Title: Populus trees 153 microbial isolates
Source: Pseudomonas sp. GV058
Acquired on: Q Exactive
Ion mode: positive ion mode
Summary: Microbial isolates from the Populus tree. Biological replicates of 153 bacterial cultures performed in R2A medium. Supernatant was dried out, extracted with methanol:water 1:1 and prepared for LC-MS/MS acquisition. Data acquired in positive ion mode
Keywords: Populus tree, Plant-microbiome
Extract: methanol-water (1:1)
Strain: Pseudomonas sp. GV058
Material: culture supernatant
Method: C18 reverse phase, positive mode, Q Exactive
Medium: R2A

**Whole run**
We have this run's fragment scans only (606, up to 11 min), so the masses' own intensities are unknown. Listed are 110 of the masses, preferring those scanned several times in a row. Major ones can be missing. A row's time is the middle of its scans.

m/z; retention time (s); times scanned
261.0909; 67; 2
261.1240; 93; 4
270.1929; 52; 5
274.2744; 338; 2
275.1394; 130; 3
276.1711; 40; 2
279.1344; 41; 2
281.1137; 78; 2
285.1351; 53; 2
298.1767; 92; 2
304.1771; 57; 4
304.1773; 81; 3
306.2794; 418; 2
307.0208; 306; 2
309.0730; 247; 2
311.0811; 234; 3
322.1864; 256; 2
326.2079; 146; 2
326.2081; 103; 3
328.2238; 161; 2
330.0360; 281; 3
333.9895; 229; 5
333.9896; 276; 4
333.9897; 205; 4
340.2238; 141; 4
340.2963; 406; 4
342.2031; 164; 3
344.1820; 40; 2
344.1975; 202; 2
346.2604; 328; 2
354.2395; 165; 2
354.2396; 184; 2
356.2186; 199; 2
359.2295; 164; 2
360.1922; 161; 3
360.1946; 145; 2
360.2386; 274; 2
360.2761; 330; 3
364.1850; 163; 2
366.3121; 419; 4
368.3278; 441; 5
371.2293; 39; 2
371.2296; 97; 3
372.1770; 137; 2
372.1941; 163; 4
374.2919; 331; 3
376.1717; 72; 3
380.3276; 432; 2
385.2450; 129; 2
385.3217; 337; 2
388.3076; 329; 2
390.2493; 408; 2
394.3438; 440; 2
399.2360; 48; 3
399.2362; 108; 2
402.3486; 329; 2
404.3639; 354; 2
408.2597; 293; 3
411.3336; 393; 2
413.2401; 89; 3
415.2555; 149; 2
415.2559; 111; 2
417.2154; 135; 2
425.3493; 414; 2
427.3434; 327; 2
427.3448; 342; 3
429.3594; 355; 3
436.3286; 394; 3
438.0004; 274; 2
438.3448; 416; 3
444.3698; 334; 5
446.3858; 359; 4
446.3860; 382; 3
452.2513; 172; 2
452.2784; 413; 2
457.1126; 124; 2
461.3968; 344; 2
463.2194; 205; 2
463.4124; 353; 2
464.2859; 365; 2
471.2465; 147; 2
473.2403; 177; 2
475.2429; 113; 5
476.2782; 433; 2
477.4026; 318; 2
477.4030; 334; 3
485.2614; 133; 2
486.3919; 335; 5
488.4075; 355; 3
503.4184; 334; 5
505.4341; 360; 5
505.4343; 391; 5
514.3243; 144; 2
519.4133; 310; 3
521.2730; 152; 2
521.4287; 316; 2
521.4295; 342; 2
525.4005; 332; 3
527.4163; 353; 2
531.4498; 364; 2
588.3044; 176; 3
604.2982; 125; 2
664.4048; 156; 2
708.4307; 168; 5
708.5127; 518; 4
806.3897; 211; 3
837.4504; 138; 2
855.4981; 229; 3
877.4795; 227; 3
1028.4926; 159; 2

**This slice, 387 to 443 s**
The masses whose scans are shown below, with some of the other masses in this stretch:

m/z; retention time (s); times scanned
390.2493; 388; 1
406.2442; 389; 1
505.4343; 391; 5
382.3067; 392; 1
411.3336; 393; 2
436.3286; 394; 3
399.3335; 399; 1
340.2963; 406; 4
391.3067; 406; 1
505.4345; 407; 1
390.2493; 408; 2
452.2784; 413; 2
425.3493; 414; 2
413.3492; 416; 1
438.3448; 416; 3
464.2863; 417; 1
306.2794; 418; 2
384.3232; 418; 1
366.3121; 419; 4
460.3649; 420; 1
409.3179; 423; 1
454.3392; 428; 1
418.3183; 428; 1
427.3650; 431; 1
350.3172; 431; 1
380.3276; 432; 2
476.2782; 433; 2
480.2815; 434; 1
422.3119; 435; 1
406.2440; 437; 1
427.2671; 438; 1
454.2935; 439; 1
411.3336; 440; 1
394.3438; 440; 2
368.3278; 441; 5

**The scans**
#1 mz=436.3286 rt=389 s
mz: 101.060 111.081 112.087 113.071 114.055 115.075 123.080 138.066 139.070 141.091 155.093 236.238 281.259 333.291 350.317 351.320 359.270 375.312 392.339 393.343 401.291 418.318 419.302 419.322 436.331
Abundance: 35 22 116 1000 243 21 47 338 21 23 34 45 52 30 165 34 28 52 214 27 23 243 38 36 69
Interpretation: Best ion formula, uncertain: C23H42N5O3+.
Peak assignments:
- 112.087 C5H10N3+
- 113.071 C5H9N2O+
- 114.055 C5H8NO2+
- 123.080 C8H11O+
- 138.066 C6H8N3O+
- 236.238 C16H30N+
- 281.259 C17H33N2O+
- 350.317 C21H40N3O+ (loss of C2H2N2O2)
- 375.312 C22H39N4O+ (loss of CH3NO2)
- 392.339 C22H42N5O+ (loss of CO2)
- 418.318 C23H40N5O2+ (loss of H2O)
- 436.331 precursor
Candidates for C23H41N5O3 [M+H]+, with the chance of each:
- NC(N)=NCC(=CC(=O)O)C(CCCCCCCCCCCCCO)NC1=NC=CC1 0.43
- something else 0.57

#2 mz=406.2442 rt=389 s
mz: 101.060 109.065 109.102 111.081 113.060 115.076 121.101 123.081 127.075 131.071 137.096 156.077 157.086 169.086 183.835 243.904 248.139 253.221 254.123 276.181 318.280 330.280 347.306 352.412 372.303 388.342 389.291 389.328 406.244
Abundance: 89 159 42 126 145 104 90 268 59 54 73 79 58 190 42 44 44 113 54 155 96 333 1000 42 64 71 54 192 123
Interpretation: Best ion formula, uncertain: C19H36NO8+. This scan alone may not settle the call. Some main peaks are unassigned, so the spectrum may be mixed.

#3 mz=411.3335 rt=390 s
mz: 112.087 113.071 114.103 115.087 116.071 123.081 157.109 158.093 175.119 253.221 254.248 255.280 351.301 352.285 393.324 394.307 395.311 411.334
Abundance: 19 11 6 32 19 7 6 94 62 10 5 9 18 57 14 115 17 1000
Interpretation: Tentatively the lipid FA 16:1 amide of arginine (C22H42N4O3, [M+H]+).
Peak assignments:
- 112.087 C5H10N3+
- 113.071 C5H9N2O+
- 114.103 C5H12N3+
- 115.087 C5H11N2O+
- 116.071 C5H10NO2+
- 123.081 C8H11O+
- 157.109 C6H13N4O+
- 158.093 C6H12N3O2+
- 175.119 C6H15N4O2+
- 254.248 C16H32NO+
- 255.280 C16H35N2+
- 351.301 C21H39N2O2+ (loss of CH4N2O)
- 352.285 C21H38NO3+ (loss of CH5N3)
- 393.324 C22H41N4O2+ (loss of H2O)
- 394.307 C22H40N3O3+ (loss of NH3)
- 411.334 precursor

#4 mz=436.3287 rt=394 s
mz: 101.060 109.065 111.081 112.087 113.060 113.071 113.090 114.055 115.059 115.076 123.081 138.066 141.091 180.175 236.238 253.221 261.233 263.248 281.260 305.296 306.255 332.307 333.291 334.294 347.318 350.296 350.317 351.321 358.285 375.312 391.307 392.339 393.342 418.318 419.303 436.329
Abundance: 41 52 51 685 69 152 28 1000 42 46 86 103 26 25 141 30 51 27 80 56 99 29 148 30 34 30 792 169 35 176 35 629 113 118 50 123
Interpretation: Best ion formula, uncertain: C23H42N5O3+.
Peak assignments:
- 101.060 C5H9O2+
- 109.065 C7H9O+
- 111.081 C7H11O+
- 112.087 C5H10N3+
- 113.060 C6H9O2+
- 113.071 C5H9N2O+
- 114.055 C5H8NO2+
- 115.076 C6H11O2+
- 123.081 C8H11O+
- 138.066 C6H8N3O+
- 236.238 C16H30N+
- 261.233 C17H29N2+
- 281.260 C17H33N2O+
- 305.296 C20H37N2+
- 306.255 C18H32N3O+
- 333.291 C21H37N2O+
- 350.317 C21H40N3O+ (loss of C2H2N2O2)
- 375.312 C22H39N4O+ (loss of CH3NO2)
- 392.339 C22H42N5O+ (loss of CO2)
- 418.318 C23H40N5O2+ (loss of H2O)
- 419.303 C23H39N4O3+ (loss of NH3)
- 436.329 precursor
Candidates for C23H41N5O3 [M+H]+, with the chance of each:
- NC(N)=NCC(=CC(=O)O)C(CCCCCCCCCCCCCO)NC1=NC=CC1 0.23
- something else 0.77

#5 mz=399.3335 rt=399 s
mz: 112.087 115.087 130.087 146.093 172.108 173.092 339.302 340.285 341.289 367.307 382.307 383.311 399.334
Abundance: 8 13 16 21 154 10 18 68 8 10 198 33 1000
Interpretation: [M+H]+ of C21H42N4O3; a weak lead is CCCCCCCCCCCCCC(=O)NC(CCCN=C(N)N)C(=O)OC or something close to it. Class: Carboxylic acids and derivatives.
Peak assignments:
- 112.087 C5H10N3+
- 115.087 C5H11N2O+
- 130.087 C6H12NO2+
- 146.093 C5H12N3O2+
- 172.108 C7H14N3O2+
- 173.092 C7H13N2O3+
- 339.302 C20H39N2O2+ (loss of CH4N2O)
- 340.285 C20H38NO3+ (loss of CH5N3)
- 367.307 C20H39N4O2+ (loss of CH4O)
- 382.307 C21H40N3O3+ (loss of NH3)
- 399.334 precursor

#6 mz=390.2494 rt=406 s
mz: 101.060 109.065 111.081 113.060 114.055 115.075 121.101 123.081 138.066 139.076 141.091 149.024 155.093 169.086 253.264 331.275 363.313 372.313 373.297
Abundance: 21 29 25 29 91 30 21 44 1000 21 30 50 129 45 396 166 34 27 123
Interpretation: Best ion formula, uncertain: C19H36NO7+. This scan alone may not settle the call.

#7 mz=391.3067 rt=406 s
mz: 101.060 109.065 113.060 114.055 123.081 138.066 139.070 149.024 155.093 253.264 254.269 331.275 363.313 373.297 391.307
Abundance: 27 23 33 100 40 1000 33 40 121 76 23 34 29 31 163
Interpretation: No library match. Candidate ion formulas, none certain: C22H39N4O2+, score 0.78. If right, neutral C22H38N4O2, [M+H]+. Assuming C22H39N4O2+: assigned product ions: 253.264 C16H33N2+, 155.093 C6H11N4O+, 138.066 C6H8N3O+, 123.081 C8H11O+, 114.055 C5H8NO2+.

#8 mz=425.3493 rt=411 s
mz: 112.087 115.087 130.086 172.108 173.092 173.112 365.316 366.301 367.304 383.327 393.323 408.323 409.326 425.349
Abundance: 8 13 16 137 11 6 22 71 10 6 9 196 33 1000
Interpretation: C23H45N4O3+; most likely C23H44N4O3 as [M+H]+. No structure assigned. Class: Carboxylic acids and derivatives.
Peak assignments:
- 112.087 C5H10N3+
- 115.087 C5H11N2O+
- 130.086 C6H12NO2+
- 172.108 C7H14N3O2+
- 173.092 C7H13N2O3+
- 365.316 C22H41N2O2+ (loss of CH4N2O)
- 366.301 C22H40NO3+ (loss of CH5N3)
- 393.323 C22H41N4O2+ (loss of CH4O)
- 408.323 C23H42N3O3+ (loss of NH3)
- 425.349 precursor

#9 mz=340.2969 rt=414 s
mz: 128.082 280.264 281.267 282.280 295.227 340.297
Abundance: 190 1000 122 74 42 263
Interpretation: C19H38N3O2+; most likely C19H37N3O2 as [M+H]+. No structure assigned.
Peak assignments:
- 128.082 C5H10N3O+
- 280.264 C18H34NO+ (loss of CH4N2O)
- 282.280 C18H36NO+ (loss of CH2N2O)
- 340.297 precursor
Candidates for C19H37N3O2 [M+H]+, with the chance of each:
- CCCCCCCCCCCCCCC(=CC(=O)O)CN=C(N)N (in silico) 0.08
- 18-(diaminomethylideneamino)octadec-9-enoic acid, NC(N)=NCCCCCCCCC=CCCCCCCCC(=O)O 0.06
- something else 0.86

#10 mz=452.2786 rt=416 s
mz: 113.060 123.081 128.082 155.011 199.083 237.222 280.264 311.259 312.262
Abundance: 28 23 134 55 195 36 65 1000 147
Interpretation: Lipid: LPE 16:1 (C21H42NO7P, [M+H]+).
Peak assignments:
- 155.011 C3H8O5P+
- 280.264 C18H34NO+
- 311.259 C19H35O3+

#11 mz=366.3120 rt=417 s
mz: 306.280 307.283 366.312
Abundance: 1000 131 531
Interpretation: C21H40N3O2+; most likely C21H39N3O2 as [M+H]+. No structure assigned.
Peak assignments:
- 306.280 C20H36NO+ (loss of CH4N2O)
- 366.312 precursor
Candidates for C21H39N3O2 [M+H]+, with the chance of each:
- C=C(CCC(C)C)C1CCC(C)(O)C2CCC(O)(CCNC(=N)N)C2C1 (in silico) 0.08
- 2-[2-(carbamoylamino)ethenyl]octadec-9-enamide, CCCCCCCCC=CCCCCCCC(C=CNC(N)=O)C(N)=O 0.03
- something else 0.89

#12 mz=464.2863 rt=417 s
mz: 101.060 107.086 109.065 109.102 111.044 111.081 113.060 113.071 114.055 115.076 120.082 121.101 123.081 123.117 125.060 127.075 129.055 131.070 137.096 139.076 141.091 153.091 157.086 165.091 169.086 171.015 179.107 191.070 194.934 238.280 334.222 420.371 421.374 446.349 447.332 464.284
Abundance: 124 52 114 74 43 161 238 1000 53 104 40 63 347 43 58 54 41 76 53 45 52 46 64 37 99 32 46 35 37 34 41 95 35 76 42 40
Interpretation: The ion is C22H42NO9+. This scan alone may not settle the call.

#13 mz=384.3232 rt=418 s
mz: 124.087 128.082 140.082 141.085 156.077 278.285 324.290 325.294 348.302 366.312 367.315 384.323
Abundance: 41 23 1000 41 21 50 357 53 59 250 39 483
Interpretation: Best ion formula, uncertain: C21H42N3O3+. This ion alone may not settle the call.
Peak assignments:
- 124.087 C6H10N3+
- 140.082 C6H10N3O+
- 278.285 C19H36N+
- 324.290 C20H38NO2+ (loss of CH4N2O)
- 348.302 C21H38N3O+ (loss of 2 H2O)
- 366.312 C21H40N3O2+ (loss of H2O)
- 384.323 precursor

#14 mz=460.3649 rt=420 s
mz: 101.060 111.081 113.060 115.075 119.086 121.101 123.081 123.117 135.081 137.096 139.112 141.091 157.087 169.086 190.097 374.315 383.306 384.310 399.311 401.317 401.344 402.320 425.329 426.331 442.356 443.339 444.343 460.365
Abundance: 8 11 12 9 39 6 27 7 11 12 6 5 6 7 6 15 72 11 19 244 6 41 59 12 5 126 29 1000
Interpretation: Best ion formula, uncertain: C26H46N5O2+.
Peak assignments:
- 111.081 C7H11O+
- 113.060 C6H9O2+
- 119.086 C9H11+
- 123.081 C8H11O+
- 135.081 C9H11O+
- 137.096 C9H13O+
- 383.306 C25H39N2O+ (loss of CH7N3O)
- 399.311 C24H39N4O+ (loss of C2H7NO)
- 401.317 C25H41N2O2+ (loss of CH5N3)
- 425.329 C26H41N4O+ (loss of H2O + NH3)
- 443.339 C26H43N4O2+ (loss of NH3)
- 460.365 precursor

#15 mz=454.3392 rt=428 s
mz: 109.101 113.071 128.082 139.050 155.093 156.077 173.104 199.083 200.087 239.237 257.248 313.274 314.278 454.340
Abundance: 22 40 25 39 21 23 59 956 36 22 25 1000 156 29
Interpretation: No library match. Candidate ion formulas, none certain: C23H44N5O4+, score 0.70. If right, neutral C23H43N5O4, [M+H]+. Assuming C23H44N5O4+: fragments: 313.274 C19H37O3+, 199.083 C7H11N4O3+, 173.104 C6H13N4O2+.

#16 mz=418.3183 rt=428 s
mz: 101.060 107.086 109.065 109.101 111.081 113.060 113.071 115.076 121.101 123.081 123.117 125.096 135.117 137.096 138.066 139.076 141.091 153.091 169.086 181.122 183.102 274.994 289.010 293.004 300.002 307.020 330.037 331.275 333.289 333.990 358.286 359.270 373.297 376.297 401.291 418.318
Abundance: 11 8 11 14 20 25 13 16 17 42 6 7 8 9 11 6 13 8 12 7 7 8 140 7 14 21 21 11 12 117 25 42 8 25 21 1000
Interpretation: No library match. Formula: undetermined. Mass differences fit NH3 to 401.291. Small ions: 153.091 C9H13O2+, 141.091 C8H13O2+, 138.066 C6H8N3O+, 137.096 C9H13O+, 135.117 C10H15+, 125.096 C8H13O+, 123.081 C8H11O+, 121.101 C9H13+, 115.076 C6H11O2+, 113.071 C5H9N2O+, 113.060 C6H9O2+, 111.081 C7H11O+, 109.101 C8H13+, 109.065 C7H9O+, 107.086 C8H11+, 101.060 C5H9O2+.

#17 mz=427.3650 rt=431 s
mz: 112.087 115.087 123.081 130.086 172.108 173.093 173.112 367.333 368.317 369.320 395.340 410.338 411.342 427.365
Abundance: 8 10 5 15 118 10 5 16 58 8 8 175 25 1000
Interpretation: Likely CCCCCCCCCCCCCCCC(=O)NC(CCCN=C(N)N)C(=O)OC or a close isomer (C23H46N4O3, [M+H]+). Class: Carboxylic acids and derivatives.
Peak assignments:
- 112.087 C5H10N3+
- 115.087 C5H11N2O+
- 130.086 C6H12NO2+
- 172.108 C7H14N3O2+
- 173.093 C7H13N2O3+
- 367.333 C22H43N2O2+ (loss of CH4N2O)
- 368.317 C22H42NO3+ (loss of CH5N3)
- 395.340 C22H43N4O2+ (loss of CH4O)
- 410.338 C23H44N3O3+ (loss of NH3)
- 427.365 precursor

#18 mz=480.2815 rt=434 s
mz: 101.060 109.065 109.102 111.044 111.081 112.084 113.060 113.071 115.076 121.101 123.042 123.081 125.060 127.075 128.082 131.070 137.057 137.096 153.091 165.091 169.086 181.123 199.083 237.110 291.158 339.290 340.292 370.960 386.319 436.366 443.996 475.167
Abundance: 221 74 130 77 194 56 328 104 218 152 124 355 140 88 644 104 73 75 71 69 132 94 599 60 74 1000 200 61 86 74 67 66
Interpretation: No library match. Formula: undetermined. Small ions: 169.086 C9H13O3+, 137.096 C9H13O+, 131.070 C6H11O3+, 128.082 C5H10N3O+, 127.075 C7H11O2+, 125.060 C7H9O2+, 123.081 C8H11O+, 121.101 C9H13+, 115.076 C6H11O2+, 113.071 C5H9N2O+, 113.060 C6H9O2+, 111.081 C7H11O+, 111.044 C6H7O2+, 109.102 C8H13+, 109.065 C7H9O+, 101.060 C5H9O2+.

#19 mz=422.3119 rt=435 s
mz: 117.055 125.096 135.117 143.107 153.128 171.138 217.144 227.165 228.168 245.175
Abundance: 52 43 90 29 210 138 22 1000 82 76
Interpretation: Best ion formula, uncertain: C21H44NO7+.
Peak assignments:
- 117.055 C5H9O3+
- 125.096 C8H13O+
- 135.117 C10H15+
- 153.128 C10H17O+
- 171.138 C10H19O2+
- 227.165 C13H23O3+
- 245.175 C13H25O4+

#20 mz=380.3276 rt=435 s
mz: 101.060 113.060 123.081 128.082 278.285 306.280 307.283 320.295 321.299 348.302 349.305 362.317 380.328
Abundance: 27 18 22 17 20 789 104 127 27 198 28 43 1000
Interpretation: C22H42N3O2+; most likely C22H41N3O2 as [M+H]+. No structure assigned.
Peak assignments:
- 306.280 C20H36NO+ (loss of C2H6N2O)
- 320.295 C21H38NO+ (loss of CH4N2O)
- 348.302 C21H38N3O+ (loss of CH4O)
- 362.317 C22H40N3O+ (loss of H2O)
- 380.328 precursor

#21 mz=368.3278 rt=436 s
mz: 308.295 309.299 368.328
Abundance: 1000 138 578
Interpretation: Best ion formula, uncertain: C21H42N3O2+. This ion alone may not settle the call.
Peak assignments:
- 308.295 C20H38NO+ (loss of CH4N2O)
- 368.328 precursor

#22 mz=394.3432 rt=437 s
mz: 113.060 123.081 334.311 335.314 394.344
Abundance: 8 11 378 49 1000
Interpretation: Best ion formula, uncertain: C23H44N3O2+.
Peak assignments:
- 334.311 C22H40NO+ (loss of CH4N2O)
- 394.344 precursor
Candidates for C23H43N3O2 [M+H]+, with the chance of each:
- CCCCCCCCC(CCCC(=CC(=O)O)CN=C(N)N)C1CCCCC1 0.20
- something else 0.80

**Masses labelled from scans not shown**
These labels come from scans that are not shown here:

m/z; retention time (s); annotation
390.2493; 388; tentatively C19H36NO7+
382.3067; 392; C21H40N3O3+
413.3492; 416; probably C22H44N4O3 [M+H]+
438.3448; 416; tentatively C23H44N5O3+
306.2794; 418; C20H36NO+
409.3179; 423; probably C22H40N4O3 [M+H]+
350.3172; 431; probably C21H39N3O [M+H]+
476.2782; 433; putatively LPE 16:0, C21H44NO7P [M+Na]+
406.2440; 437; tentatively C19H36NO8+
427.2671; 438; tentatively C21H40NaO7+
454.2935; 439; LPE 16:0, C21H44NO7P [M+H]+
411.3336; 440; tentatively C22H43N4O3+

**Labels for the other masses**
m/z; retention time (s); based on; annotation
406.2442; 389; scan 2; tentatively C19H36NO8+ (the spectrum may be mixed)
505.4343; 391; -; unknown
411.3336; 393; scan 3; tentatively FA 16:1 amide of arginine, C22H42N4O3 [M+H]+
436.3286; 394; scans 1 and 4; tentatively C23H42N5O3+
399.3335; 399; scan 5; tentatively CCCCCCCCCCCCCC(=O)NC(CCCN=C(N)N)C(=O)OC or an isomer, C21H42N4O3 [M+H]+
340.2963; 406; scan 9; probably C19H37N3O2 [M+H]+
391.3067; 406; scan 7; unknown
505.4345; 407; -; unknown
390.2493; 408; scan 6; tentatively C19H36NO7+
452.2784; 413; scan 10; LPE 16:1, C21H42NO7P [M+H]+
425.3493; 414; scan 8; probably C23H44N4O3 [M+H]+
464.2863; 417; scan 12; probably C22H42NO9+
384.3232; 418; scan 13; tentatively C21H42N3O3+
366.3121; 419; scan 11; probably C21H39N3O2 [M+H]+
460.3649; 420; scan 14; tentatively C26H46N5O2+
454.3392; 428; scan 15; unknown
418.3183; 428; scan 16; unknown
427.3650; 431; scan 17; likely CCCCCCCCCCCCCCCC(=O)NC(CCCN=C(N)N)C(=O)OC or an isomer, C23H46N4O3 [M+H]+
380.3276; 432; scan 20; probably C22H41N3O2 [M+H]+
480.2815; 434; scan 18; unknown
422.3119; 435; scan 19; tentatively C21H44NO7+
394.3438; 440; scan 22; tentatively C23H44N3O2+
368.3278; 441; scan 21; tentatively C21H42N3O2+